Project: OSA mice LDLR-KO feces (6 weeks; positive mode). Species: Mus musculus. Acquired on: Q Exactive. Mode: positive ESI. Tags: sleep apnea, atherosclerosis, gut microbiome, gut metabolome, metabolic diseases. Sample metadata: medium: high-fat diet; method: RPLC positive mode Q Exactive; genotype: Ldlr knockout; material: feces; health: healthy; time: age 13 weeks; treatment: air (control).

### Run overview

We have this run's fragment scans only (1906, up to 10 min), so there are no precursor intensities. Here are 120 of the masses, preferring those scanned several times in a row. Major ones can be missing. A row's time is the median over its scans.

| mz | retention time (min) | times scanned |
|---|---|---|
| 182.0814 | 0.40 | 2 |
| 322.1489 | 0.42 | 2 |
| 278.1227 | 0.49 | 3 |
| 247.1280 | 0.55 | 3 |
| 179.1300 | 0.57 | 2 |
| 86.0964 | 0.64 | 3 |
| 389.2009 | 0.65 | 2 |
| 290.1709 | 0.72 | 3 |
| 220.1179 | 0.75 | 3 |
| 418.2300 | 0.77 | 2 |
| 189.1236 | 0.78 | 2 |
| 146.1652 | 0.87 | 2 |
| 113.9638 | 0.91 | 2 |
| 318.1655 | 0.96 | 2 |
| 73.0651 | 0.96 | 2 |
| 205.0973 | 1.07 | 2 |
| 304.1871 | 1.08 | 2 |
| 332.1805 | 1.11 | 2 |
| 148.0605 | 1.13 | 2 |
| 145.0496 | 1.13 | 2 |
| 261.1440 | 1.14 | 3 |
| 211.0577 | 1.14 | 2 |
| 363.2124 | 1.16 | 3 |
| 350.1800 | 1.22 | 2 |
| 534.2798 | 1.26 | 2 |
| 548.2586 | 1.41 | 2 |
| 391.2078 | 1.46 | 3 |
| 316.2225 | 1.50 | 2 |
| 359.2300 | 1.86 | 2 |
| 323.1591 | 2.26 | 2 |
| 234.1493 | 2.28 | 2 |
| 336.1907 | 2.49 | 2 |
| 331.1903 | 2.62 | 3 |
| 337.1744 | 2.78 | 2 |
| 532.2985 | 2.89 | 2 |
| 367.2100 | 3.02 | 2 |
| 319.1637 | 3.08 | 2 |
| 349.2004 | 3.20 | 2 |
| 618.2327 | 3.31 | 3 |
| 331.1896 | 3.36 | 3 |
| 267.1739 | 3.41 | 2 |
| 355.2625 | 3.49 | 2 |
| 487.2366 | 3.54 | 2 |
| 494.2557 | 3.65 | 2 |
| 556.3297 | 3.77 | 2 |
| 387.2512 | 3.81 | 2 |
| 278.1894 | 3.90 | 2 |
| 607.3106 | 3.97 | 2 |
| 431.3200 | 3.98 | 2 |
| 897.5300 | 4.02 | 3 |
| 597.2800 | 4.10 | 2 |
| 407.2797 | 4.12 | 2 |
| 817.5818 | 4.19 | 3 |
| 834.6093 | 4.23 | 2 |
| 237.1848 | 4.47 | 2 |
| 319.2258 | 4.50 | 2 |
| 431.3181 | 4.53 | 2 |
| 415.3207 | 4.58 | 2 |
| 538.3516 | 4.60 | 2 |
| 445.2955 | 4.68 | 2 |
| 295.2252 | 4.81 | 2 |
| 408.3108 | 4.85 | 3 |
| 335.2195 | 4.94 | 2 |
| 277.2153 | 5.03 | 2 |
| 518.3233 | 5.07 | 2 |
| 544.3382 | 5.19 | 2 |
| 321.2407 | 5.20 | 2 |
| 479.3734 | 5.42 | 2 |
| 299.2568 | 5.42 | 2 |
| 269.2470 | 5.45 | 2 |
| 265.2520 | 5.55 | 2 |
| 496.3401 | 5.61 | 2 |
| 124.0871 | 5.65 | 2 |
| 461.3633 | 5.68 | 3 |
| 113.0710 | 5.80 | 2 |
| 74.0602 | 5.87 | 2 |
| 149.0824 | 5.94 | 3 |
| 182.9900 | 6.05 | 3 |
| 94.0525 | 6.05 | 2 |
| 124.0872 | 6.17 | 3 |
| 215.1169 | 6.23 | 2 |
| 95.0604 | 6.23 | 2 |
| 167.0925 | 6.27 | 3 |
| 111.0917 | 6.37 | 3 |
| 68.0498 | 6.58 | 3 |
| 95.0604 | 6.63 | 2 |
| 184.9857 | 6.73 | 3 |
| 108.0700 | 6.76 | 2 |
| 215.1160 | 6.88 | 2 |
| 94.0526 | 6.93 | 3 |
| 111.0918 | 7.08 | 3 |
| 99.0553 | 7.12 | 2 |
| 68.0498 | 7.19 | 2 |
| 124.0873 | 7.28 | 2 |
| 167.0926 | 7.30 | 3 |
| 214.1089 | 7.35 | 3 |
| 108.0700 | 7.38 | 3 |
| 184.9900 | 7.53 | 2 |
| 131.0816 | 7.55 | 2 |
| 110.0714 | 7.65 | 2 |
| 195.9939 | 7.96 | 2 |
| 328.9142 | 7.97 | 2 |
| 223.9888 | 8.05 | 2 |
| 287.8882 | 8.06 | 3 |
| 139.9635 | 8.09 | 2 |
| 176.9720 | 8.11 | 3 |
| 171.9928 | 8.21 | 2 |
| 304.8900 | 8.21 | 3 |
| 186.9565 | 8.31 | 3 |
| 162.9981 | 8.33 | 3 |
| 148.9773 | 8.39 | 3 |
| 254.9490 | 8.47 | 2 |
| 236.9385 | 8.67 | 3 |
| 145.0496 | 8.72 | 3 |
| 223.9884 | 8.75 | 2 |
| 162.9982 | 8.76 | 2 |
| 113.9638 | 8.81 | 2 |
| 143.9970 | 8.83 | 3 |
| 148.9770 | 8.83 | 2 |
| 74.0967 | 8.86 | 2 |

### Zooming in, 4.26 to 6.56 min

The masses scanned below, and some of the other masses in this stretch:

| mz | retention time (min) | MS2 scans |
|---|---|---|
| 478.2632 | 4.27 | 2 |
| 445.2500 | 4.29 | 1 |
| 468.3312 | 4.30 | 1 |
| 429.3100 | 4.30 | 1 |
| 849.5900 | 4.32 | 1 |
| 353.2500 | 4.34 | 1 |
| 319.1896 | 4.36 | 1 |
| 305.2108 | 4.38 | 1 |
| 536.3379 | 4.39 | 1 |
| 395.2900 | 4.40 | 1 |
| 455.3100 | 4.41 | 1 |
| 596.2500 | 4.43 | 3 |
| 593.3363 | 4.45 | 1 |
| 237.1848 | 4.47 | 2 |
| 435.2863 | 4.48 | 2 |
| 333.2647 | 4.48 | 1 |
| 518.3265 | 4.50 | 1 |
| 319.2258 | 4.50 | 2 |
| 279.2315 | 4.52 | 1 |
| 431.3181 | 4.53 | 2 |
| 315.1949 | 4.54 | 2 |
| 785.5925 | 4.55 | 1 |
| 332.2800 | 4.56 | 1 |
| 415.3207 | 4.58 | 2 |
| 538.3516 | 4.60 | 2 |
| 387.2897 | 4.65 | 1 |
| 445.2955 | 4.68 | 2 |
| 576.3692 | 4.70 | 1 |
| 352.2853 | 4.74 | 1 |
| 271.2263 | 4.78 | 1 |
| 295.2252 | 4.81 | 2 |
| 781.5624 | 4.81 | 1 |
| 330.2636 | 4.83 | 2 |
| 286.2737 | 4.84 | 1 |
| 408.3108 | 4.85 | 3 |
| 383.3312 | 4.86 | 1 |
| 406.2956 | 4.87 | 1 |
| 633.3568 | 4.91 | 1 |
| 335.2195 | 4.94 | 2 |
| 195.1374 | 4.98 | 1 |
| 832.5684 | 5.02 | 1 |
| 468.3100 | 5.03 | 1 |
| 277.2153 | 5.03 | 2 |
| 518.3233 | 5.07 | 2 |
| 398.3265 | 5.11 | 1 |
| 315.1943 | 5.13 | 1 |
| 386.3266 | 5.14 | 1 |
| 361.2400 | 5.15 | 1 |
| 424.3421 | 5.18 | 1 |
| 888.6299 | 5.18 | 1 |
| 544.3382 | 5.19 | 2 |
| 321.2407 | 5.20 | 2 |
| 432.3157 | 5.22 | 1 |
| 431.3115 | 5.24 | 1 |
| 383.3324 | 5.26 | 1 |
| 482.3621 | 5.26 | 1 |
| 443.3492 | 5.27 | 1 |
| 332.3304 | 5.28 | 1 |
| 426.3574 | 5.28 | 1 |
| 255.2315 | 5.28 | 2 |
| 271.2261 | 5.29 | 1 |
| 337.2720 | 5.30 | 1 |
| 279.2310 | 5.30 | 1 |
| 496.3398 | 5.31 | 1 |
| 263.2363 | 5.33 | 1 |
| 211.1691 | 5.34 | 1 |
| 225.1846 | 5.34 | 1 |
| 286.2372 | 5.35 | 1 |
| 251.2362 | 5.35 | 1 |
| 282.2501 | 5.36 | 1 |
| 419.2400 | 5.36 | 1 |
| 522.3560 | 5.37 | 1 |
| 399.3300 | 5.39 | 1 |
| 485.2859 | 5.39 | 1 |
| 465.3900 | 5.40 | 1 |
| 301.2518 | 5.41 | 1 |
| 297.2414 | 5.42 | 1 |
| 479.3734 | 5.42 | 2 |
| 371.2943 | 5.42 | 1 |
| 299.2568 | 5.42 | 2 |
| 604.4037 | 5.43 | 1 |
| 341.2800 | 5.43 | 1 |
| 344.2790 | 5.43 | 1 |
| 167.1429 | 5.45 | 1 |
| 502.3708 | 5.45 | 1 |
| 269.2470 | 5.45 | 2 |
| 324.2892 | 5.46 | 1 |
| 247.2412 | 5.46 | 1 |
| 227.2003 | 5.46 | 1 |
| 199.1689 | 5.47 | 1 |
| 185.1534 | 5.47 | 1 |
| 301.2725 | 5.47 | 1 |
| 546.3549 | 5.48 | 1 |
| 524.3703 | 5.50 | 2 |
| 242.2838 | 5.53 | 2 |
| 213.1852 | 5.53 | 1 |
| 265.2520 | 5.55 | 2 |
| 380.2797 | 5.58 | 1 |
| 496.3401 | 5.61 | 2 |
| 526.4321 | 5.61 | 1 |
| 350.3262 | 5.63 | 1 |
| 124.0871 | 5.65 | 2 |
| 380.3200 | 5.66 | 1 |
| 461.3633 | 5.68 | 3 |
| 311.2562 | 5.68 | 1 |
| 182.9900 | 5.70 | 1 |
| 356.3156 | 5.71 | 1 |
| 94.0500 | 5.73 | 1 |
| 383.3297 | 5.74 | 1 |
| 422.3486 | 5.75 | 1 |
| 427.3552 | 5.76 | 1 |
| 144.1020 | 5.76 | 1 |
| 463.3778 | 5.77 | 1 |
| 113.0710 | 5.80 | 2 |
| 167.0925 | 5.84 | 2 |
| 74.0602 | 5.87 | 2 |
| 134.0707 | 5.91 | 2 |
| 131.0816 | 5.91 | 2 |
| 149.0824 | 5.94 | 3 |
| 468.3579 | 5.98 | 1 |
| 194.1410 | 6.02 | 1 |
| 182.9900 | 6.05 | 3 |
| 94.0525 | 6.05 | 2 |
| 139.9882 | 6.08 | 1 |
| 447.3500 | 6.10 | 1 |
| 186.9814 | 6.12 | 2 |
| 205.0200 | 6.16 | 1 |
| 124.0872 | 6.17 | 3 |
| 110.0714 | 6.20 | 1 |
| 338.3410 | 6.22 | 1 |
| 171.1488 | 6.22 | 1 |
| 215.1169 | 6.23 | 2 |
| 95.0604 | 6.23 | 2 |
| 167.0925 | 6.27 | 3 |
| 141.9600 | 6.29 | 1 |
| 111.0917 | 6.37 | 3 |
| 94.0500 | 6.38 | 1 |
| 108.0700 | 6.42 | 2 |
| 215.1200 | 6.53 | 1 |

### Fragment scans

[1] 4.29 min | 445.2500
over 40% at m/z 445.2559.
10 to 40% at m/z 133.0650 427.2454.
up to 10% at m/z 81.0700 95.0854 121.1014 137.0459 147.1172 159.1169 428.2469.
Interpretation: Fragments with one fitting formula: 159.1169 C12H15+, 147.1172 C11H15+, 121.1014 C9H13+, 95.0854 C7H11+, 81.0700 C6H9+.

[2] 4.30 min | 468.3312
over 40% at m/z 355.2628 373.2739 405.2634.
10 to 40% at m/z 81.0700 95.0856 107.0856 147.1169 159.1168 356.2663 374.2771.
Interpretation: Ion formula probably C26H46NO6+. Confidence 0.59.
Peaks:
- 81.0700 C6H9+
- 95.0856 C7H11+
- 107.0856 C8H11+
- 147.1169 C11H15+
- 159.1168 C12H15+
- 355.2628 C24H35O2+
- 373.2739 C24H37O3+
- 405.2634 C24H37O5+

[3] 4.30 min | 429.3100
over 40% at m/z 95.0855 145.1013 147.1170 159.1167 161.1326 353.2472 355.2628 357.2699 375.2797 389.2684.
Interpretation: Ion formula probably C21H41N4O5+. This spectrum alone may not be enough to confirm it. Confidence 0.54.
Peaks:
- 95.0855 C7H11+
- 145.1013 C11H13+
- 147.1170 C11H15+
- 159.1167 C12H15+
- 161.1326 C12H17+

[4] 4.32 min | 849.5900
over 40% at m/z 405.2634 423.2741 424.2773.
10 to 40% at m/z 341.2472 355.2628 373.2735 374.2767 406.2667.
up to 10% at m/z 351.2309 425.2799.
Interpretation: Unassigned.

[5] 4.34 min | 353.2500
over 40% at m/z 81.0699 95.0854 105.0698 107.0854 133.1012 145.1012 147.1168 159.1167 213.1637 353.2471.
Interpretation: Ion formula probably C24H33O2+. A better scan would help confirm this. Confidence 0.83.
Peaks:
- 81.0699 C6H9+
- 95.0854 C7H11+
- 105.0698 C8H9+
- 107.0854 C8H11+
- 133.1012 C10H13+
- 145.1012 C11H13+
- 147.1168 C11H15+
- 159.1167 C12H15+ loss of C12H18O2
- 213.1637 C16H21+ loss of C8H12O2
- 353.2471 C24H33O2+ (precursor)

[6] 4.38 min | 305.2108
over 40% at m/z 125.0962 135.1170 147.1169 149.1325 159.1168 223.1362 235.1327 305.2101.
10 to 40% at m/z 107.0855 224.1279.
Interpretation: Composition C19H29O3+; not identified further. Confidence 1.00.
Peaks:
- 107.0855 C8H11+ loss of C11H18O3
- 125.0962 C8H13O+ loss of C11H16O2
- 135.1170 C10H15+ loss of C9H14O3
- 147.1169 C11H15+ loss of C8H14O3
- 149.1325 C11H17+ loss of C8H12O3
- 159.1168 C12H15+ loss of C7H14O3
- 235.1327 C14H19O3+ loss of C5H10
- 305.2101 C19H29O3+ (precursor)

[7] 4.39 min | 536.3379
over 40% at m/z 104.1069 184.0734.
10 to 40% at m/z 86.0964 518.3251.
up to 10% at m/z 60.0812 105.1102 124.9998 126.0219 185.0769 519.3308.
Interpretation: Tentatively the lipid LPC 18:2;O (C26H50NO8P, [M+H]+). Confidence 0.95.
Peaks:
- 86.0964 C5H12N+
- 104.1069 C5H14NO+
- 124.9998 C2H6O4P+
- 184.0734 C5H15NO4P+
- 518.3251 C26H49NO7P+ loss of H2O

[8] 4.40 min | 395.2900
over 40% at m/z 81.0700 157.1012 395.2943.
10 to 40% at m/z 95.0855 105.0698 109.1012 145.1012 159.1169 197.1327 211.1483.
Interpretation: Ranked ion formulas (unconfirmed): C22H39N2O4+ 0.62. If right, neutral C22H38N2O4, [M+H]+. If C22H39N2O4+: assigned product ions: 211.1483 C16H19+, 197.1327 C15H17+, 159.1169 C12H15+, 157.1012 C12H13+, 145.1012 C11H13+, 109.1012 C8H13+, 105.0698 C8H9+, 95.0855 C7H11+, 81.0700 C6H9+.

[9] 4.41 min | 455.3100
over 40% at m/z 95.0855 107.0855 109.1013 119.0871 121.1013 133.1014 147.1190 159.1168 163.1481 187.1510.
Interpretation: Fragments with one fitting formula: 163.1481 C12H19+, 159.1168 C12H15+, 133.1014 C10H13+, 121.1013 C9H13+, 109.1013 C8H13+, 107.0855 C8H11+, 95.0855 C7H11+.

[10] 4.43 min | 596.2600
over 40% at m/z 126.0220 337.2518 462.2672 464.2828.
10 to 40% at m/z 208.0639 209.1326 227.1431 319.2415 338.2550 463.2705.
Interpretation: Tentatively 3-Sulfocholyltaurine, CC(CCC(=O)NCCS(=O)(=O)O)C1CCC2C3C(O)CC4CC(OS(=O)(=O)O)CCC4(C)C3CC(O)C12C or a related isomer (C26H45NO10S2, [M+H]+). Confidence 0.52. Class: Steroids and steroid derivatives.
Structure candidates for C26H45NO10S2 [M+H]+, most likely first:
- 0.18 3-Sulfocholyltaurine, CC(CCC(=O)NCCS(=O)(=O)O)C1CCC2C3C(O)CC4CC(OS(=O)(=O)O)CCC4(C)C3CC(O)C12C
- 0.09 CC(CCC(=O)NCCS(=O)(=O)O)C1CCC2C3C(OS(=O)(=O)O)CC4CC(O)CCC4(C)C3CC(O)C12C
- 0.05 CC(CCC(=O)NCCS(=O)(=O)O)C1CCC2C3C(OS(=O)(=O)O)C(O)C4CC(O)CCC4(C)C3CCC12C
- 0.68 something else
Peaks:
- 126.0220 C2H8NO3S+
- 208.0639 C7H14NO4S+
- 209.1326 C16H17+
- 227.1431 C16H19O+
- 319.2415 C24H31+
- 337.2518 C24H33O+

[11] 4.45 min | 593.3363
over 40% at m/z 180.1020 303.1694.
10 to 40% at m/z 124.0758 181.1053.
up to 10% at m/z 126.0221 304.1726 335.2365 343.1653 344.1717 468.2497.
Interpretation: Tentatively Urobilinogen, CCC1=C(C)C(Cc2[nH]c(Cc3[nH]c(CC4NC(=O)C(C)=C4CC)c(C)c3CCC(=O)O)c(CCC(=O)O)c2C)NC1=O (C33H44N4O6, [M+H]+). Confidence 0.65. Class: Tetrapyrroles and derivatives.
Structure candidates for C33H44N4O6 [M+H]+, most likely first:
- 0.65 Urobilinogen, CCC1=C(C)C(Cc2[nH]c(Cc3[nH]c(CC4NC(=O)C(C)=C4CC)c(C)c3CCC(=O)O)c(CCC(=O)O)c2C)NC1=O
- 0.06 CCC1=C(C)C(Cc2[nH]c(Cc3[nH]c(CC4NC(=O)C(CC)=C4C)c(C)c3CCC(=O)O)c(CCC(=O)O)c2C)NC1=O
- 0.29 something else
Peaks:
- 124.0758 C7H10NO+
- 180.1020 C10H14NO2+
- 303.1694 C17H23N2O3+
- 343.1653 C19H23N2O4+

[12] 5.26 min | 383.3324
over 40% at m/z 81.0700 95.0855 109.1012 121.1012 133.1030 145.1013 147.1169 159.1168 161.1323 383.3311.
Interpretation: Composition C27H43O+; not identified further. Confidence 1.00. Class: Steroids and steroid derivatives.
Structure candidates, most likely first:
- 0.25 7-dehydrodesmosterol, CC(C)=CCCC(C)C1CCC2C3=CC=C4CC(O)CCC4(C)C3CCC21C as [M+H]+
- 0.08 cholest-5-ene-3beta,7alpha,26-triol, CC(CO)CCCC(C)C1CCC2C3C(O)C=C4CC(O)CCC4(C)C3CCC12C as [M+H-2H2O]+
- 0.03 24,26-dihydroxycholesterol, CC(CO)C(O)CCC(C)C1CCC2C3CC=C4CC(O)CCC4(C)C3CCC12C as [M+H-2H2O]+
- 0.64 something else
Peaks:
- 81.0700 C6H9+
- 95.0855 C7H11+
- 109.1012 C8H13+
- 121.1012 C9H13+
- 145.1013 C11H13+
- 147.1169 C11H15+
- 159.1168 C12H15+
- 161.1323 C12H17+
- 383.3311 C27H43O+ (precursor)

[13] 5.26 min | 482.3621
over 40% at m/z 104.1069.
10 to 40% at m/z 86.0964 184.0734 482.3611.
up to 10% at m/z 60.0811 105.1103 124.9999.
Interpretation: [M+H]+ of LPC O-16:0, C24H52NO6P; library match, given at the level the spectrum supports. Compound class: ether lysophosphatidylcholine.
Peaks:
- 60.0811 C3H10N+
- 86.0964 C5H12N+
- 104.1069 C5H14NO+
- 124.9999 C2H6O4P+
- 184.0734 C5H15NO4P+
- 482.3611 C24H53NO6P+ (precursor)

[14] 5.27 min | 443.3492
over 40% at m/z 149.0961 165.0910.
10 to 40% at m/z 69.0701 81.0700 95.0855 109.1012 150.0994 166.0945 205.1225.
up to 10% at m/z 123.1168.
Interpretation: Composition C29H47O3+; not identified further. Confidence 0.99. Class: Prenol lipids.
Peaks:
- 69.0701 C5H9+
- 81.0700 C6H9+
- 95.0855 C7H11+
- 109.1012 C8H13+
- 123.1168 C9H15+
- 149.0961 C10H13O+
- 165.0910 C10H13O2+
- 205.1225 C13H17O2+

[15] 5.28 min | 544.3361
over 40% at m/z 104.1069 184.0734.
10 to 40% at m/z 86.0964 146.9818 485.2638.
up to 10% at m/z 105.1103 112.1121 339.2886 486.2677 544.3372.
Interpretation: Tentative: LPC 18:1 (C26H52NO7P, [M+Na]+). (lysophosphatidylcholine).
Peaks:
- 86.0964 C5H12N+
- 104.1069 C5H14NO+
- 146.9818 C2H5NaO4P+
- 485.2638 C23H43NaO7P+ loss of C3H9N
- 544.3372 C26H52NNaO7P+ (precursor)

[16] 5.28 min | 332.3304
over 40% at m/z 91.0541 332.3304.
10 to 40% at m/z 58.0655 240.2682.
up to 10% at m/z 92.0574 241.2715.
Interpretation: [M]+ of C23H42N: Benzyl-dimethyl-tetradecylammonium, CCCCCCCCCCCCCC[N+](C)(C)Cc1ccccc1, or an isomer much like it. Confidence 0.97. Class: Benzene and substituted derivatives.
Peaks:
- 58.0655 C3H8N+
- 91.0541 C7H7+
- 240.2682 C16H34N+ loss of C7H8
- 332.3304 C23H42N+ (precursor)

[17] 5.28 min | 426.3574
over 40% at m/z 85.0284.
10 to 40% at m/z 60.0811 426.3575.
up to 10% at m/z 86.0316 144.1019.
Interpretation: Composition C25H48NO4+; not identified further. Confidence 1.00. Class: Fatty Acyls.
Peaks:
- 60.0811 C3H10N+
- 85.0284 C4H5O2+
- 426.3575 C25H48NO4+ (precursor)

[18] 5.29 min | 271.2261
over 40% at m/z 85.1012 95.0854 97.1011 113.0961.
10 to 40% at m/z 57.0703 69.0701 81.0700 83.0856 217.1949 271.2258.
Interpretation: Ion C16H31O3+, likely [M+H]+ of C16H30O3; structure open. Confidence 0.89.
Peaks:
- 57.0703 C4H9+
- 69.0701 C5H9+
- 81.0700 C6H9+ loss of C10H22O3
- 83.0856 C6H11+ loss of C10H20O3
- 85.1012 C6H13+ loss of C10H18O3
- 95.0854 C7H11+ loss of C9H20O3
- 97.1011 C7H13+ loss of C9H18O3
- 113.0961 C7H13O+ loss of C9H18O2
- 217.1949 C16H25+ loss of 3 H2O
- 271.2258 C16H31O3+ (precursor)

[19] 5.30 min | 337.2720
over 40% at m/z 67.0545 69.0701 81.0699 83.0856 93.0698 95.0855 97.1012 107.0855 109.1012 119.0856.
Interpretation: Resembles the [M+H]+ spectrum of FA 18:3;O (m/z 295.2268); the precursor differs by +C3H6. Ion C21H37O3+, neutral C21H36O3. Likely change: C3H6 more (longer chain). The link is tentative.
Peaks:
- 67.0545 C5H7+
- 69.0701 C5H9+
- 81.0699 C6H9+
- 83.0856 C6H11+
- 93.0698 C7H9+
- 95.0855 C7H11+
- 97.1012 C7H13+
- 107.0855 C8H11+
- 109.1012 C8H13+
- 119.0856 C9H11+

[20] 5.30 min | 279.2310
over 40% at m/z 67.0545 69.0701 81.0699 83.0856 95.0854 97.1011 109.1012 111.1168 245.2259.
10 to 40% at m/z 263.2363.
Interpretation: Composition C18H31O2+; not identified further. Confidence 1.00. Class: Fatty Acyls.
Peaks:
- 67.0545 C5H7+
- 69.0701 C5H9+
- 81.0699 C6H9+ loss of C12H22O2
- 83.0856 C6H11+ loss of C12H20O2
- 95.0854 C7H11+ loss of C11H20O2
- 97.1011 C7H13+ loss of C11H18O2
- 109.1012 C8H13+ loss of C10H18O2
- 111.1168 C8H15+ loss of C10H16O2

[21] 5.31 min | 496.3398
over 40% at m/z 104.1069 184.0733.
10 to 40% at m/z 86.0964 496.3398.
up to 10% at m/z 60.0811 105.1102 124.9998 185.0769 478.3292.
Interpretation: Level 3: LPC 16:0 | C24H50NO7P | [M+H]+.
Peaks:
- 60.0811 C3H10N+
- 86.0964 C5H12N+
- 104.1069 C5H14NO+
- 124.9998 C2H6O4P+
- 184.0733 C5H15NO4P+
- 478.3292 C24H49NO6P+ loss of H2O
- 496.3398 C24H51NO7P+ (precursor)

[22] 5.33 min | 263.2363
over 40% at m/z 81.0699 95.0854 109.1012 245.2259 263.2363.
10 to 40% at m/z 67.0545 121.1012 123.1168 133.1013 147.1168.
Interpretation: Composition C18H31O+; not identified further. Confidence 1.00. Class: Fatty Acyls.
Peaks:
- 67.0545 C5H7+ loss of C13H24O
- 81.0699 C6H9+ loss of C12H22O
- 95.0854 C7H11+ loss of C11H20O
- 109.1012 C8H13+ loss of C10H18O
- 121.1012 C9H13+ loss of C9H18O
- 123.1168 C9H15+ loss of C9H16O
- 133.1013 C10H13+ loss of C8H18O
- 147.1168 C11H15+ loss of C7H16O
- 245.2259 C18H29+ loss of H2O
- 263.2363 C18H31O+ (precursor)

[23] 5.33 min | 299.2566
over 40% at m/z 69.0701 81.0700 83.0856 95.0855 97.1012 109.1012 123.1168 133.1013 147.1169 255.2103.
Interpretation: Composition C18H35O3+; not identified further. Confidence 1.00.
Peaks:
- 69.0701 C5H9+
- 81.0700 C6H9+
- 83.0856 C6H11+
- 95.0855 C7H11+
- 97.1012 C7H13+
- 109.1012 C8H13+ loss of C10H22O3
- 123.1168 C9H15+ loss of C9H20O3
- 133.1013 C10H13+
- 147.1169 C11H15+

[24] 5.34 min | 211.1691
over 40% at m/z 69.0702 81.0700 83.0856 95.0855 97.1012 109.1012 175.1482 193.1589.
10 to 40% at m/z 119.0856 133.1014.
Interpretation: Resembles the [M+H-H2O]+ spectrum of 12-Hydroxy lauric acid (O=C(O)CCCCCCCCCCCO, m/z 199.1693); the precursor differs by +C. Ion formula C13H23O2+. The scaffold is a hypothesis.
Peaks:
- 69.0702 C5H9+ loss of C8H14O2
- 81.0700 C6H9+ loss of C7H14O2
- 83.0856 C6H11+ loss of C7H12O2
- 95.0855 C7H11+ loss of C6H12O2
- 97.1012 C7H13+ loss of C6H10O2
- 109.1012 C8H13+ loss of C5H10O2
- 133.1014 C10H13+
- 175.1482 C13H19+ loss of 2 H2O
- 193.1589 C13H21O+ loss of H2O

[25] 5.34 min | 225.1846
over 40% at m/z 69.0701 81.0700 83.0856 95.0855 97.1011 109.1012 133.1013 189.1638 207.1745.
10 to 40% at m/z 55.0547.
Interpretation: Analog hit: 12-Hydroxy lauric acid | O=C(O)CCCCCCCCCCCO | [M+H-H2O]+ | delta +26.0157 | +C2H2. That gives C14H25O2+. Likely change: C2H2 more (two carbons and a double bond). The formula is firmer than the structure.
Peaks:
- 55.0547 C4H7+ loss of C10H18O2
- 69.0701 C5H9+ loss of C9H16O2
- 81.0700 C6H9+ loss of C8H16O2
- 83.0856 C6H11+ loss of C8H14O2
- 95.0855 C7H11+ loss of C7H14O2
- 97.1011 C7H13+ loss of C7H12O2
- 109.1012 C8H13+ loss of C6H12O2
- 189.1638 C14H21+ loss of 2 H2O
- 207.1745 C14H23O+ loss of H2O

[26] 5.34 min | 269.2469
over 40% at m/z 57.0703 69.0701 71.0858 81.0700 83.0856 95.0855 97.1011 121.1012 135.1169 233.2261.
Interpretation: Composition C17H33O2+; not identified further. Confidence 1.00. Class: Fatty Acyls.
Structure candidates for C17H34O3 [M+H-H2O]+, most likely first:
- 0.07 methyl 7-hydroxyhexadecanoate, CCCCCCCCCC(O)CCCCCC(=O)OC
- 0.07 methyl 10-hydroxyhexadecanoate, CCCCCCC(O)CCCCCCCCC(=O)OC
- 0.06 methyl 8-hydroxyhexadecanoate, CCCCCCCCC(O)CCCCCCC(=O)OC
- 0.05 methyl 6-hydroxyhexadecanoate, CCCCCCCCCCC(O)CCCCC(=O)OC
- 0.03 methyl 9-hydroxyhexadecanoate, CCCCCCCC(O)CCCCCCCC(=O)OC
- 0.72 something else
Peaks:
- 57.0703 C4H9+
- 69.0701 C5H9+
- 71.0858 C5H11+ loss of C12H22O2
- 81.0700 C6H9+ loss of C11H24O2
- 83.0856 C6H11+ loss of C11H22O2
- 95.0855 C7H11+ loss of C10H22O2
- 97.1011 C7H13+ loss of C10H20O2
- 121.1012 C9H13+
- 135.1169 C10H15+
- 233.2261 C17H29+ loss of 2 H2O

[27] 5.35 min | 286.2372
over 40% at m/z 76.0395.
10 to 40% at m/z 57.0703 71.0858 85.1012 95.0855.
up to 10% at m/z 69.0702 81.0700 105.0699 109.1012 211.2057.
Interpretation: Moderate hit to Gly-C14:0, CCCCCCCCCCCCCC(=O)NCC(=O)O; C16H31NO3 as [M+H]+. The formula is firmer than the structure. The spectrum does not place double bonds or branches. Belongs to Carboxylic acids and derivatives.
Peaks:
- 57.0703 C4H9+
- 69.0702 C5H9+
- 71.0858 C5H11+
- 76.0395 C2H6NO2+
- 81.0700 C6H9+
- 85.1012 C6H13+
- 95.0855 C7H11+ loss of C9H21NO3
- 109.1012 C8H13+ loss of C8H19NO3

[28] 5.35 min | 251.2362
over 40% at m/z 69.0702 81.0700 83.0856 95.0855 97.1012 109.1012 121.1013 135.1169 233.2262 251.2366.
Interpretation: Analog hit: FA 18:1 | [M+H-H2O]+ | delta -14.0157 | -CH2. Ion formula C17H31O+.
Peaks:
- 69.0702 C5H9+ loss of C12H22O
- 81.0700 C6H9+ loss of C11H22O
- 83.0856 C6H11+ loss of C11H20O
- 95.0855 C7H11+ loss of C10H20O
- 97.1012 C7H13+ loss of C10H18O
- 109.1012 C8H13+ loss of C9H18O
- 121.1013 C9H13+ loss of C8H18O
- 135.1169 C10H15+ loss of C7H16O
- 233.2262 C17H29+ loss of H2O
- 251.2366 C17H31O+ (precursor)

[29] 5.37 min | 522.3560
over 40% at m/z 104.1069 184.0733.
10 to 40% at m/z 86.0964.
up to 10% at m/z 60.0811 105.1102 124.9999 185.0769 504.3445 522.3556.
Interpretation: LPC 18:1, C26H52NO7P, [M+H]+; lysophosphatidylcholine by its class-specific fragments.
Peaks:
- 60.0811 C3H10N+
- 86.0964 C5H12N+
- 104.1069 C5H14NO+
- 124.9999 C2H6O4P+
- 184.0733 C5H15NO4P+
- 522.3556 C26H53NO7P+ (precursor)

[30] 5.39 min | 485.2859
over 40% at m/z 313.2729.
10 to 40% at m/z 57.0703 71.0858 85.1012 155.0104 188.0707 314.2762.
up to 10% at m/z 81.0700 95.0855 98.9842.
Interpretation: Tentative: LPG 16:0 (C22H45O9P, [M+H]+). Compound class: lysophosphatidylglycerol.
Peaks:
- 155.0104 C3H8O5P+
- 313.2729 C19H37O3+ loss of C3H9O6P

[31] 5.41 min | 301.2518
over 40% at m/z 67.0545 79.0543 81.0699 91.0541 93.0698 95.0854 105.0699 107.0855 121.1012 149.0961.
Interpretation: Composition C21H33O+; not identified further. Confidence 0.99.
Peaks:
- 67.0545 C5H7+
- 79.0543 C6H7+
- 81.0699 C6H9+
- 91.0541 C7H7+
- 93.0698 C7H9+
- 95.0854 C7H11+
- 105.0699 C8H9+ loss of C13H24O
- 107.0855 C8H11+ loss of C13H22O
- 121.1012 C9H13+ loss of C12H20O
- 149.0961 C10H13O+ loss of C11H20

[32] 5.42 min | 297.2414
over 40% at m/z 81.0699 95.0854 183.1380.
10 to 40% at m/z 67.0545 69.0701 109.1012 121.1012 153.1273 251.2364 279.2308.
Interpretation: Composition C18H33O3+; not identified further. Confidence 1.00.
Peaks:
- 67.0545 C5H7+
- 69.0701 C5H9+
- 81.0699 C6H9+
- 95.0854 C7H11+
- 109.1012 C8H13+ loss of C10H20O3
- 121.1012 C9H13+ loss of C9H20O3
- 153.1273 C10H17O+ loss of C8H16O2
- 183.1380 C11H19O2+ loss of C7H14O
- 251.2364 C17H31O+ loss of CH2O2
- 279.2308 C18H31O2+ loss of H2O

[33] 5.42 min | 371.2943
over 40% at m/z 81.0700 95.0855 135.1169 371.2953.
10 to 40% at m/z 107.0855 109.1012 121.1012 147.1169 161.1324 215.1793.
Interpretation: Composition C25H39O2+; not identified further. Confidence 1.00. Class: Steroids and steroid derivatives.
Peaks:
- 81.0700 C6H9+
- 95.0855 C7H11+
- 107.0855 C8H11+
- 109.1012 C8H13+
- 121.1012 C9H13+
- 135.1169 C10H15+
- 147.1169 C11H15+
- 161.1324 C12H17+
- 215.1793 C16H23+ loss of C9H16O2
- 371.2953 C25H39O2+ (precursor)

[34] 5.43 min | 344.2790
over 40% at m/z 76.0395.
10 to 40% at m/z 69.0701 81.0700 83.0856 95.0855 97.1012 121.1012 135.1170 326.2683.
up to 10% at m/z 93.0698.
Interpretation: Composition C19H38NO4+; not identified further. Confidence 1.00. Class: Carboxylic acids and derivatives.
Peaks:
- 69.0701 C5H9+
- 76.0395 C2H6NO2+
- 81.0700 C6H9+
- 83.0856 C6H11+
- 93.0698 C7H9+
- 95.0855 C7H11+
- 97.1012 C7H13+
- 121.1012 C9H13+
- 135.1170 C10H15+
- 326.2683 C19H36NO3+ loss of H2O

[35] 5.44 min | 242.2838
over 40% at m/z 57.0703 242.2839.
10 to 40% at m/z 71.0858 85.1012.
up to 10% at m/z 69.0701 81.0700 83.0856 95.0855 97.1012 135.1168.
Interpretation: Composition C16H36N+; not identified further. Confidence 1.00. Class: Organonitrogen compounds.
Peaks:
- 57.0703 C4H9+ loss of C12H27N
- 69.0701 C5H9+
- 71.0858 C5H11+ loss of C11H25N
- 83.0856 C6H11+
- 85.1012 C6H13+ loss of C10H23N
- 97.1012 C7H13+
- 242.2839 C16H36N+ (precursor)

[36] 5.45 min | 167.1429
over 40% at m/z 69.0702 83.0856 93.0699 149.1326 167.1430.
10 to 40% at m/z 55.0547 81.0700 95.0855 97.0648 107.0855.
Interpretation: Composition C11H19O+; not identified further. Confidence 1.00.
Peaks:
- 55.0547 C4H7+ loss of C7H12O
- 69.0702 C5H9+ loss of C6H10O
- 81.0700 C6H9+ loss of C5H10O
- 83.0856 C6H11+ loss of C5H8O
- 93.0699 C7H9+ loss of C4H10O
- 95.0855 C7H11+ loss of C4H8O
- 97.0648 C6H9O+ loss of C5H10
- 107.0855 C8H11+ loss of C3H8O
- 149.1326 C11H17+ loss of H2O
- 167.1430 C11H19O+ (precursor)

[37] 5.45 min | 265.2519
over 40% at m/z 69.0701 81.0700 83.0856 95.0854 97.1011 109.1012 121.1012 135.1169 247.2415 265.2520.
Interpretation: Composition C18H33O+; not identified further. Confidence 1.00. Class: Fatty Acyls.
Peaks:
- 69.0701 C5H9+ loss of C13H24O
- 81.0700 C6H9+ loss of C12H24O
- 83.0856 C6H11+ loss of C12H22O
- 95.0854 C7H11+ loss of C11H22O
- 97.1011 C7H13+ loss of C11H20O
- 109.1012 C8H13+ loss of C10H20O
- 121.1012 C9H13+ loss of C9H20O
- 135.1169 C10H15+ loss of C8H18O
- 247.2415 C18H31+ loss of H2O
- 265.2520 C18H33O+ (precursor)

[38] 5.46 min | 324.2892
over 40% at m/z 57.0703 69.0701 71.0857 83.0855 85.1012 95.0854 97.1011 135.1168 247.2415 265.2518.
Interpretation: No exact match. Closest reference: FA 18:1 amide ([M+H]+ 282.2791), shifted by +42.0106 (+C2H2O). Ion C20H38NO2+, neutral C20H37NO2. Reads as an acetyl group added. The formula is firmer than the structure.
Peaks:
- 57.0703 C4H9+
- 69.0701 C5H9+
- 71.0857 C5H11+
- 83.0855 C6H11+
- 85.1012 C6H13+
- 95.0854 C7H11+
- 97.1011 C7H13+
- 135.1168 C10H15+ loss of C10H23NO2
- 247.2415 C18H31+ loss of C2H7NO2
- 265.2518 C18H33O+ loss of C2H5NO

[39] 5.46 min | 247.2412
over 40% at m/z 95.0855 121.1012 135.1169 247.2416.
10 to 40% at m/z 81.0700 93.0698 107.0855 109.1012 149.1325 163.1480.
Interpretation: Composition C18H31+; not identified further. Confidence 1.00.
Peaks:
- 81.0700 C6H9+ loss of C12H22
- 93.0698 C7H9+ loss of C11H22
- 95.0855 C7H11+ loss of C11H20
- 107.0855 C8H11+ loss of C10H20
- 109.1012 C8H13+ loss of C10H18
- 121.1012 C9H13+ loss of C9H18
- 135.1169 C10H15+ loss of C8H16
- 149.1325 C11H17+ loss of C7H14
- 163.1480 C12H19+ loss of C6H12
- 247.2416 C18H31+ (precursor)

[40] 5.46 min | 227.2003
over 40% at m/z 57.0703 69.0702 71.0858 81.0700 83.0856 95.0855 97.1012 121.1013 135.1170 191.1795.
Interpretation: Composition C14H27O2+; not identified further. Confidence 1.00.
Peaks:
- 57.0703 C4H9+ loss of C10H18O2
- 69.0702 C5H9+ loss of C9H18O2
- 71.0858 C5H11+ loss of C9H16O2
- 81.0700 C6H9+ loss of C8H18O2
- 83.0856 C6H11+ loss of C8H16O2
- 95.0855 C7H11+ loss of C7H16O2
- 97.1012 C7H13+ loss of C7H14O2
- 121.1013 C9H13+
- 191.1795 C14H23+ loss of 2 H2O

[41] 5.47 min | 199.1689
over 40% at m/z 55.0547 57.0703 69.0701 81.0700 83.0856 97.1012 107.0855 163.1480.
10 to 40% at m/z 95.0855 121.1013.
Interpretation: Composition C12H23O2+; not identified further. Confidence 1.00.
Peaks:
- 55.0547 C4H7+ loss of C8H16O2
- 57.0703 C4H9+ loss of C8H14O2
- 69.0701 C5H9+ loss of C7H14O2
- 81.0700 C6H9+ loss of C6H14O2
- 83.0856 C6H11+ loss of C6H12O2
- 95.0855 C7H11+ loss of C5H12O2
- 97.1012 C7H13+ loss of C5H10O2
- 107.0855 C8H11+
- 121.1013 C9H13+
- 163.1480 C12H19+ loss of 2 H2O

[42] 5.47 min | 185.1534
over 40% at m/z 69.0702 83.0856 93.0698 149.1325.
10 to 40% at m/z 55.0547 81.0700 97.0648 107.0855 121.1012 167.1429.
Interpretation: Likely delta-Undecalactone, CCCCCCC1CCCC(=O)O1 or a close isomer (C11H20O2, [M+H]+). Confidence 0.80.
Structure candidates, most likely first:
- 0.21 delta-Undecalactone, CCCCCCC1CCCC(=O)O1 as [M+H]+
- 0.06 11-hydroxyundecanoic acid, O=C(O)CCCCCCCCCCO as [M+H-H2O]+
- 0.04 CCCCCCC1(C)CCC(=O)O1 as [M+H]+
- 0.69 something else
Peaks:
- 55.0547 C4H7+ loss of C7H14O2
- 69.0702 C5H9+ loss of C6H12O2
- 81.0700 C6H9+ loss of C5H12O2
- 83.0856 C6H11+ loss of C5H10O2
- 93.0698 C7H9+
- 97.0648 C6H9O+ loss of C5H12O
- 107.0855 C8H11+
- 121.1012 C9H13+
- 149.1325 C11H17+ loss of 2 H2O
- 167.1429 C11H19O+ loss of H2O

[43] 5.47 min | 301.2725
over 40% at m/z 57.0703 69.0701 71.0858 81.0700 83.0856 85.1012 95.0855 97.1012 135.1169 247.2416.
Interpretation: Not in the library, but it fragments like 16-hydroxypalmitic acid (O=C(O)CCCCCCCCCCCCCCCO) offset by +28.0313 = +C2H4. That gives C18H36O3 ([M+H]+). Most simply C2H4 more (chain two carbons longer, or two methyls), position undetermined. Treat the relationship as a lead only.
Peaks:
- 57.0703 C4H9+
- 69.0701 C5H9+
- 71.0858 C5H11+
- 81.0700 C6H9+
- 83.0856 C6H11+
- 85.1012 C6H13+
- 95.0855 C7H11+
- 97.1012 C7H13+
- 135.1169 C10H15+
- 247.2416 C18H31+ loss of 3 H2O

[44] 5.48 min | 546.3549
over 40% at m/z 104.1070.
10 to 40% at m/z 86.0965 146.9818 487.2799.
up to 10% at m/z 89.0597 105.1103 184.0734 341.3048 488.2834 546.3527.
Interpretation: LPC 18:0, C26H54NO7P, [M+Na]+ (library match). Belongs to lysophosphatidylcholine.
Peaks:
- 86.0965 C5H12N+
- 104.1070 C5H14NO+
- 146.9818 C2H5NaO4P+
- 341.3048 C21H41O3+
- 487.2799 C23H45NaO7P+ loss of C3H9N
- 546.3527 C26H54NNaO7P+ (precursor)

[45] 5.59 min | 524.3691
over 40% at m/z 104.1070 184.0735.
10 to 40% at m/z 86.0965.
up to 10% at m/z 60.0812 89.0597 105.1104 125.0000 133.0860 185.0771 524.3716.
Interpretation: Appears at about the same time as scan 44, and together they fit one molecule, C26H54NO7P, as [M+Na]+ there and [M+H]+ here. Level 3: LPC 18:0 | C26H54NO7P | [M+H]+.
Peaks:
- 60.0812 C3H10N+
- 86.0965 C5H12N+
- 104.1070 C5H14NO+
- 125.0000 C2H6O4P+
- 184.0735 C5H15NO4P+
- 524.3716 C26H55NO7P+ (precursor)

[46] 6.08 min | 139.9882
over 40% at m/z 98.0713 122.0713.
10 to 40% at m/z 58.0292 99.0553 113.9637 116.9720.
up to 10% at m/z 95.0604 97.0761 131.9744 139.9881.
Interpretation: Unassigned.

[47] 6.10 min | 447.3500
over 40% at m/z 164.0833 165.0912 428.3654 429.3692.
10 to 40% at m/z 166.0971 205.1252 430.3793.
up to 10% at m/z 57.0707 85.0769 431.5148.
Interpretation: Ion C28H47O4+, likely [M+H]+ of C28H46O4; structure open. Some main peaks are unassigned, so the spectrum may be mixed.

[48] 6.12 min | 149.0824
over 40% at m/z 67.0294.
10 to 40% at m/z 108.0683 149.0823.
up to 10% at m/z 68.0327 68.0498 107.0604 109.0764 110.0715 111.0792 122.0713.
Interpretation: Ion C7H9N4+, likely [M+H]+ of C7H8N4; structure open. Confidence 0.80.
Structure candidates for C7H8N4 [M+H]+, most likely first:
- 0.40 (2,6-dimethylpyrimidin-4-yl)cyanamide, Cc1cc(NC#N)nc(C)n1
- 0.14 (4,6-Dimethylpyrimidin-2-yl)cyanamide, Cc1cc(C)nc(NC#N)n1
- 0.10 5,7-dimethyl-[1,2,4]triazolo[1,5-a]pyrimidine, Cc1cc(C)n2ncnc2n1
- 0.36 something else
Peaks:
- 67.0294 C3H3N2+ loss of C4H6N2
- 107.0604 C6H7N2+ loss of CH2N2
- 109.0764 C6H9N2+ loss of CN2
- 110.0715 C5H8N3+ loss of C2HN
- 122.0713 C6H8N3+ loss of HCN
- 149.0823 C7H9N4+ (precursor)

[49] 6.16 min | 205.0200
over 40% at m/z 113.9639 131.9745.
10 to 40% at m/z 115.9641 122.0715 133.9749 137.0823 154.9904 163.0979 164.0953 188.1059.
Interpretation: Not annotated.

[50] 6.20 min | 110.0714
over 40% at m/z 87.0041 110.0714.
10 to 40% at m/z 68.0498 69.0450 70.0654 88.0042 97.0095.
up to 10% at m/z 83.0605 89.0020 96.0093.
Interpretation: Composition C5H8N3+; not identified further. A better scan would help confirm this.

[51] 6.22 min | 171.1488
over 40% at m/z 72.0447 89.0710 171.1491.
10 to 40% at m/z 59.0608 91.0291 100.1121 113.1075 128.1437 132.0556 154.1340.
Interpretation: Ion C9H19N2O+, likely [M+H]+ of C9H18N2O; structure open. Confidence 0.83.
Peaks:
- 59.0608 C2H7N2+ loss of C7H12O
- 72.0447 C3H6NO+ loss of C6H13N
- 89.0710 C3H9N2O+ loss of C6H10
- 100.1121 C6H14N+ loss of C3H5NO
- 113.1075 C6H13N2+ loss of C3H6O
- 128.1437 C8H18N+ loss of HNCO
- 171.1491 C9H19N2O+ (precursor)

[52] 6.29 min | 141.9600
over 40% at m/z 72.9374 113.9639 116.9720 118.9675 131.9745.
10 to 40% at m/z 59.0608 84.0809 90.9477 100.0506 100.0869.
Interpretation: Unknown.

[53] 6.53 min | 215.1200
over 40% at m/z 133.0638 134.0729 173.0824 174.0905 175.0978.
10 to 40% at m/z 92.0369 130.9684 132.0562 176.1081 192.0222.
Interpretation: No confident match or formula.

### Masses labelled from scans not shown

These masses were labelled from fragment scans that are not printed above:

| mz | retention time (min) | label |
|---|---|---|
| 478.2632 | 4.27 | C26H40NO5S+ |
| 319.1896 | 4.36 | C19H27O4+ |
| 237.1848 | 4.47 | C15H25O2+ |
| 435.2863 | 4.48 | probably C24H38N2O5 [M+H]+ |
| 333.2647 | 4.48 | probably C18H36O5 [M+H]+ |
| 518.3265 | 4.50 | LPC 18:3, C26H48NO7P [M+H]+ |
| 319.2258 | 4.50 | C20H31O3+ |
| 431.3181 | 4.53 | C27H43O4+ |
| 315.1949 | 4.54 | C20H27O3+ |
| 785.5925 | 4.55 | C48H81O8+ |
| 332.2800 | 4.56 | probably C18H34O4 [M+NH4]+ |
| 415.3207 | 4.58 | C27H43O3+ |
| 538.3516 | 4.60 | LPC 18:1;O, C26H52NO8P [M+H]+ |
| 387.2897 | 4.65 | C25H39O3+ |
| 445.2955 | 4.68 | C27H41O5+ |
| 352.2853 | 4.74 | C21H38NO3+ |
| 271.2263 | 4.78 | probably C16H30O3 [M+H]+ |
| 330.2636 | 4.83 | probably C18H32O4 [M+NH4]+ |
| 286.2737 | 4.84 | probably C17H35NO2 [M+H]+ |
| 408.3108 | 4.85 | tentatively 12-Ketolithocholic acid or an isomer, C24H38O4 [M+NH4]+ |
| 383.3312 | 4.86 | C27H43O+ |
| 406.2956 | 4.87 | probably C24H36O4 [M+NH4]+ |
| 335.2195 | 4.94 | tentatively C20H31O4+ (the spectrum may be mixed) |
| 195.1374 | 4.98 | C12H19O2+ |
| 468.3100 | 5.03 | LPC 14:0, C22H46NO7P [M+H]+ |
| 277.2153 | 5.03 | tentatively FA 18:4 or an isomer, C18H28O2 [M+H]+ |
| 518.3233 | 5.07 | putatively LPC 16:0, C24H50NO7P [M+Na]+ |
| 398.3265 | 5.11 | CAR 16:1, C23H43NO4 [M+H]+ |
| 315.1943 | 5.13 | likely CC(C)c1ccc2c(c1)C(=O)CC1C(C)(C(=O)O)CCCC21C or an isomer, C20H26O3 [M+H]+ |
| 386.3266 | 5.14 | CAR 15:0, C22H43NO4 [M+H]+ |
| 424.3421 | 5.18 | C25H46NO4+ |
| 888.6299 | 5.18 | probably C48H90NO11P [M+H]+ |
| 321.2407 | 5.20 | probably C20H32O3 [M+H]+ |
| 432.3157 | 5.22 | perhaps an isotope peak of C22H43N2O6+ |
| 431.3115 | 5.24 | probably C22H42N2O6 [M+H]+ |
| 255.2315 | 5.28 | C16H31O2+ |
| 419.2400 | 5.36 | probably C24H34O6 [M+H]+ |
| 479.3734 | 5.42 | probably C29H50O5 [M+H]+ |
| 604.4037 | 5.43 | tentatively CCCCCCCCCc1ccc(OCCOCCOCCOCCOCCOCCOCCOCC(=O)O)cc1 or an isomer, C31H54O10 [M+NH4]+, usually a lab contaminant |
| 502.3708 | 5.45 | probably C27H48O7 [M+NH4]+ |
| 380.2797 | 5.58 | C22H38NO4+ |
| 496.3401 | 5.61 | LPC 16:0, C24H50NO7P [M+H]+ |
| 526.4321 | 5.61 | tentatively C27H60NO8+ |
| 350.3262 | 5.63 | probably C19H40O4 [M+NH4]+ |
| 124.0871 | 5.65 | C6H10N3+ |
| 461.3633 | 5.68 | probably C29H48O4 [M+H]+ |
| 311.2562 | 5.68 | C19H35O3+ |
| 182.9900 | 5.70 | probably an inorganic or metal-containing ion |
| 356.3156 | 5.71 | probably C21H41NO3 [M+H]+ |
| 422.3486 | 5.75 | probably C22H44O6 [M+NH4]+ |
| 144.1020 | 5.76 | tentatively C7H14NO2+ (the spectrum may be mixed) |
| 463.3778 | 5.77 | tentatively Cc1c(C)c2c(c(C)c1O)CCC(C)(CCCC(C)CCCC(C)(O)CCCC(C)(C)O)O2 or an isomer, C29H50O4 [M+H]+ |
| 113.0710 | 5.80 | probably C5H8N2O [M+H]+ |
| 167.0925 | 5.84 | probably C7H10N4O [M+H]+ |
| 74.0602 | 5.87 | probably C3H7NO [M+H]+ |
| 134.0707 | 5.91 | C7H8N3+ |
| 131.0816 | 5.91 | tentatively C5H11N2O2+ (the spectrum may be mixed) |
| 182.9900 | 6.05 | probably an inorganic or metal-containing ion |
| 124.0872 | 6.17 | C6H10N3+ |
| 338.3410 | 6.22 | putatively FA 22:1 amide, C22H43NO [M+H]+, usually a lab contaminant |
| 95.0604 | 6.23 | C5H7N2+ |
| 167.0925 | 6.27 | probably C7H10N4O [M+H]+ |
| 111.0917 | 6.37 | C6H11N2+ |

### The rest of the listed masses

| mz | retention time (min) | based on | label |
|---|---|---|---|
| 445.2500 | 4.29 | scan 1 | unknown |
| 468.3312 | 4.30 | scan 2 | tentatively C26H46NO6+ |
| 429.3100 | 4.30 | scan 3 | tentatively C21H41N4O5+ |
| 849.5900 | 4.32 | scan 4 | unknown |
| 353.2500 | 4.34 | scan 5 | tentatively C24H33O2+ |
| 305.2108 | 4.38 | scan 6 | C19H29O3+ |
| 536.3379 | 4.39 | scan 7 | tentatively LPC 18:2;O, C26H50NO8P [M+H]+ |
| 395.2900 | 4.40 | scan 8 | unknown |
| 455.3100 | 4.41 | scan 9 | unknown |
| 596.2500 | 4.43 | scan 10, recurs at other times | tentatively 3-Sulfocholyltaurine or an isomer, C26H45NO10S2 [M+H]+ (perhaps background, or a peak's tail) |
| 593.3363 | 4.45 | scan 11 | tentatively Urobilinogen, C33H44N4O6 [M+H]+ |
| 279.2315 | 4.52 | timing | probably [M+H-2H2O]+ of the molecule that gives 332.2800 (C18H34O4) |
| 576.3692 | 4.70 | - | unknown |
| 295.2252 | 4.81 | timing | probably [M+H-H2O]+ of the molecule that gives 330.2636 (C18H32O4) |
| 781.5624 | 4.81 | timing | probably [2M+H]+ of the molecule that gives 408.3108 (tentatively 12-Ketolithocholic acid or an isomer) |
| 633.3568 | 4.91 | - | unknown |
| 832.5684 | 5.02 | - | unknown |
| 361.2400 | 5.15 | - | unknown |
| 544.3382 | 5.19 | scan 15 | tentatively LPC 18:1 or an isomer, C26H52NO7P [M+Na]+ |
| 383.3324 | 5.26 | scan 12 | C27H43O+ |
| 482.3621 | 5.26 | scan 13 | putatively LPC O-16:0, C24H52NO6P [M+H]+ |
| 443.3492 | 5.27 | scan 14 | C29H47O3+ |
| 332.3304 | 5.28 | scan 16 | Benzyl-dimethyl-tetradecylammonium or an isomer, C23H42N [M]+, usually a lab contaminant |
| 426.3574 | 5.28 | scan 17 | C25H48NO4+ |
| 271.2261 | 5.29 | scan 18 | probably C16H30O3 [M+H]+ |
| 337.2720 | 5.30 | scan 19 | probably C21H36O3 [M+H]+ |
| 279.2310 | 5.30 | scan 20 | C18H31O2+ |
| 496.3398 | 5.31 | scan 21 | LPC 16:0, C24H50NO7P [M+H]+ |
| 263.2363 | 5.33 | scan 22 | C18H31O+ |
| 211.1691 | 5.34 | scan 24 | C13H23O2+ |
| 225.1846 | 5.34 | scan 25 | C14H25O2+ |
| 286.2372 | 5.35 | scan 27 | tentatively Gly-C14:0 or an isomer, C16H31NO3 [M+H]+ |
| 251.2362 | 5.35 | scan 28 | C17H31O+ |
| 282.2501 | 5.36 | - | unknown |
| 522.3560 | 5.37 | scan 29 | LPC 18:1, C26H52NO7P [M+H]+ |
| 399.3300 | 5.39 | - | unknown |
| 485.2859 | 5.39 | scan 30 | tentatively LPG 16:0 or an isomer, C22H45O9P [M+H]+ |
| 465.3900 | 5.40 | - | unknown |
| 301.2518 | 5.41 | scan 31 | C21H33O+ |
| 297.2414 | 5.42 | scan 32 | C18H33O3+ |
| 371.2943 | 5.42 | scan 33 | C25H39O2+ |
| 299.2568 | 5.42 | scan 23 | C18H35O3+ |
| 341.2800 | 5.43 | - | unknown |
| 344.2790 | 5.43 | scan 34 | C19H38NO4+ |
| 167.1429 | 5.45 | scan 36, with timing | probably [M+H-H2O]+ of the molecule that gives 185.1534 (likely delta-Undecalactone or an isomer) |
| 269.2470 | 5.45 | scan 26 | C17H33O2+ |
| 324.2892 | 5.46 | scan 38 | probably C20H37NO2 [M+H]+ |
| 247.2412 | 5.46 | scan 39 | C18H31+ |
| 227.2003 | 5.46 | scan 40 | C14H27O2+ |
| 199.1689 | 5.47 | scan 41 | C12H23O2+ |
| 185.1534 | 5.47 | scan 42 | likely delta-Undecalactone or an isomer, C11H20O2 [M+H]+ |
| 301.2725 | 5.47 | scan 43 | probably C18H36O3 [M+H]+ |
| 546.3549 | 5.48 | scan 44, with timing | probably [M+Na]+ of the molecule that gives 524.3703 (LPC 18:0) |
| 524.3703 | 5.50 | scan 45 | LPC 18:0, C26H54NO7P [M+H]+ |
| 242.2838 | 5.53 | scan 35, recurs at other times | C16H36N+ (perhaps background, or a peak's tail) |
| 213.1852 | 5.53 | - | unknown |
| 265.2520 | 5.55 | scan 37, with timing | probably [M+H-2H2O]+ of the molecule that gives 301.2725 (C18H36O3) |
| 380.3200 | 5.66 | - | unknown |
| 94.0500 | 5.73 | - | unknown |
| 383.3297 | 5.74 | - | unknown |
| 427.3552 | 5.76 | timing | probably [M+H-2H2O]+ of the molecule that gives 463.3778 (C29H50O4) |
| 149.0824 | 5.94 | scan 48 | probably C7H8N4 [M+H]+ |
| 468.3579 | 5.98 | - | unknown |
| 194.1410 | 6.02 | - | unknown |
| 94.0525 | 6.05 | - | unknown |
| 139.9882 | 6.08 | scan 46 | unknown |
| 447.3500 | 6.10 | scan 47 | probably C28H46O4 [M+H]+ (the spectrum may be mixed) |
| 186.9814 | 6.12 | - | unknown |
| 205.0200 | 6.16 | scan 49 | unknown |
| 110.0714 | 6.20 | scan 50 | probably C5H8N3+ |
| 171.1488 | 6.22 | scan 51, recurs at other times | probably C9H18N2O [M+H]+ (perhaps background, or a peak's tail) |
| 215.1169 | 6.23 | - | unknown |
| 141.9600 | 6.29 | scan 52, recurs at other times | unknown (perhaps background, or a peak's tail) |
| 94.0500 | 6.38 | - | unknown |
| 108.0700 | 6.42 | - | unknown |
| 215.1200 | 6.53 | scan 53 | unknown |

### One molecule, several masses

- At 4.56 min, 2 masses probably come from one molecule, C18H34O4: 332.2800 [M+NH4]+ and 279.2315 [M+H-2H2O]+.
- At 4.83 min, 2 masses probably come from one molecule, C18H32O4: 330.2636 [M+NH4]+ and 295.2252 [M+H-H2O]+.
- At 4.85 min, 2 masses probably come from one molecule, tentatively 12-Ketolithocholic acid or an isomer (C24H38O4): 408.3108 [M+NH4]+ and 781.5624 [2M+H]+.
- At 5.47 min, 2 masses probably come from one molecule, likely delta-Undecalactone or an isomer (C11H20O2): 185.1534 [M+H]+ and 167.1429 [M+H-H2O]+.
- At 5.47 min, 2 masses probably come from one molecule, C18H36O3: 301.2725 [M+H]+ and 265.2520 [M+H-2H2O]+.
- At 5.50 min, 2 masses probably come from one molecule, LPC 18:0 (C26H54NO7P): 524.3703 [M+H]+ and 546.3549 [M+Na]+.
- At 5.77 min, 2 masses probably come from one molecule, tentatively Cc1c(C)c2c(c(C)c1O)CCC(C)(CCCC(C)CCCC(C)(O)CCCC(C)(C)O)O2 or an isomer (C29H50O4): 463.3778 [M+H]+ and 427.3552 [M+H-2H2O]+.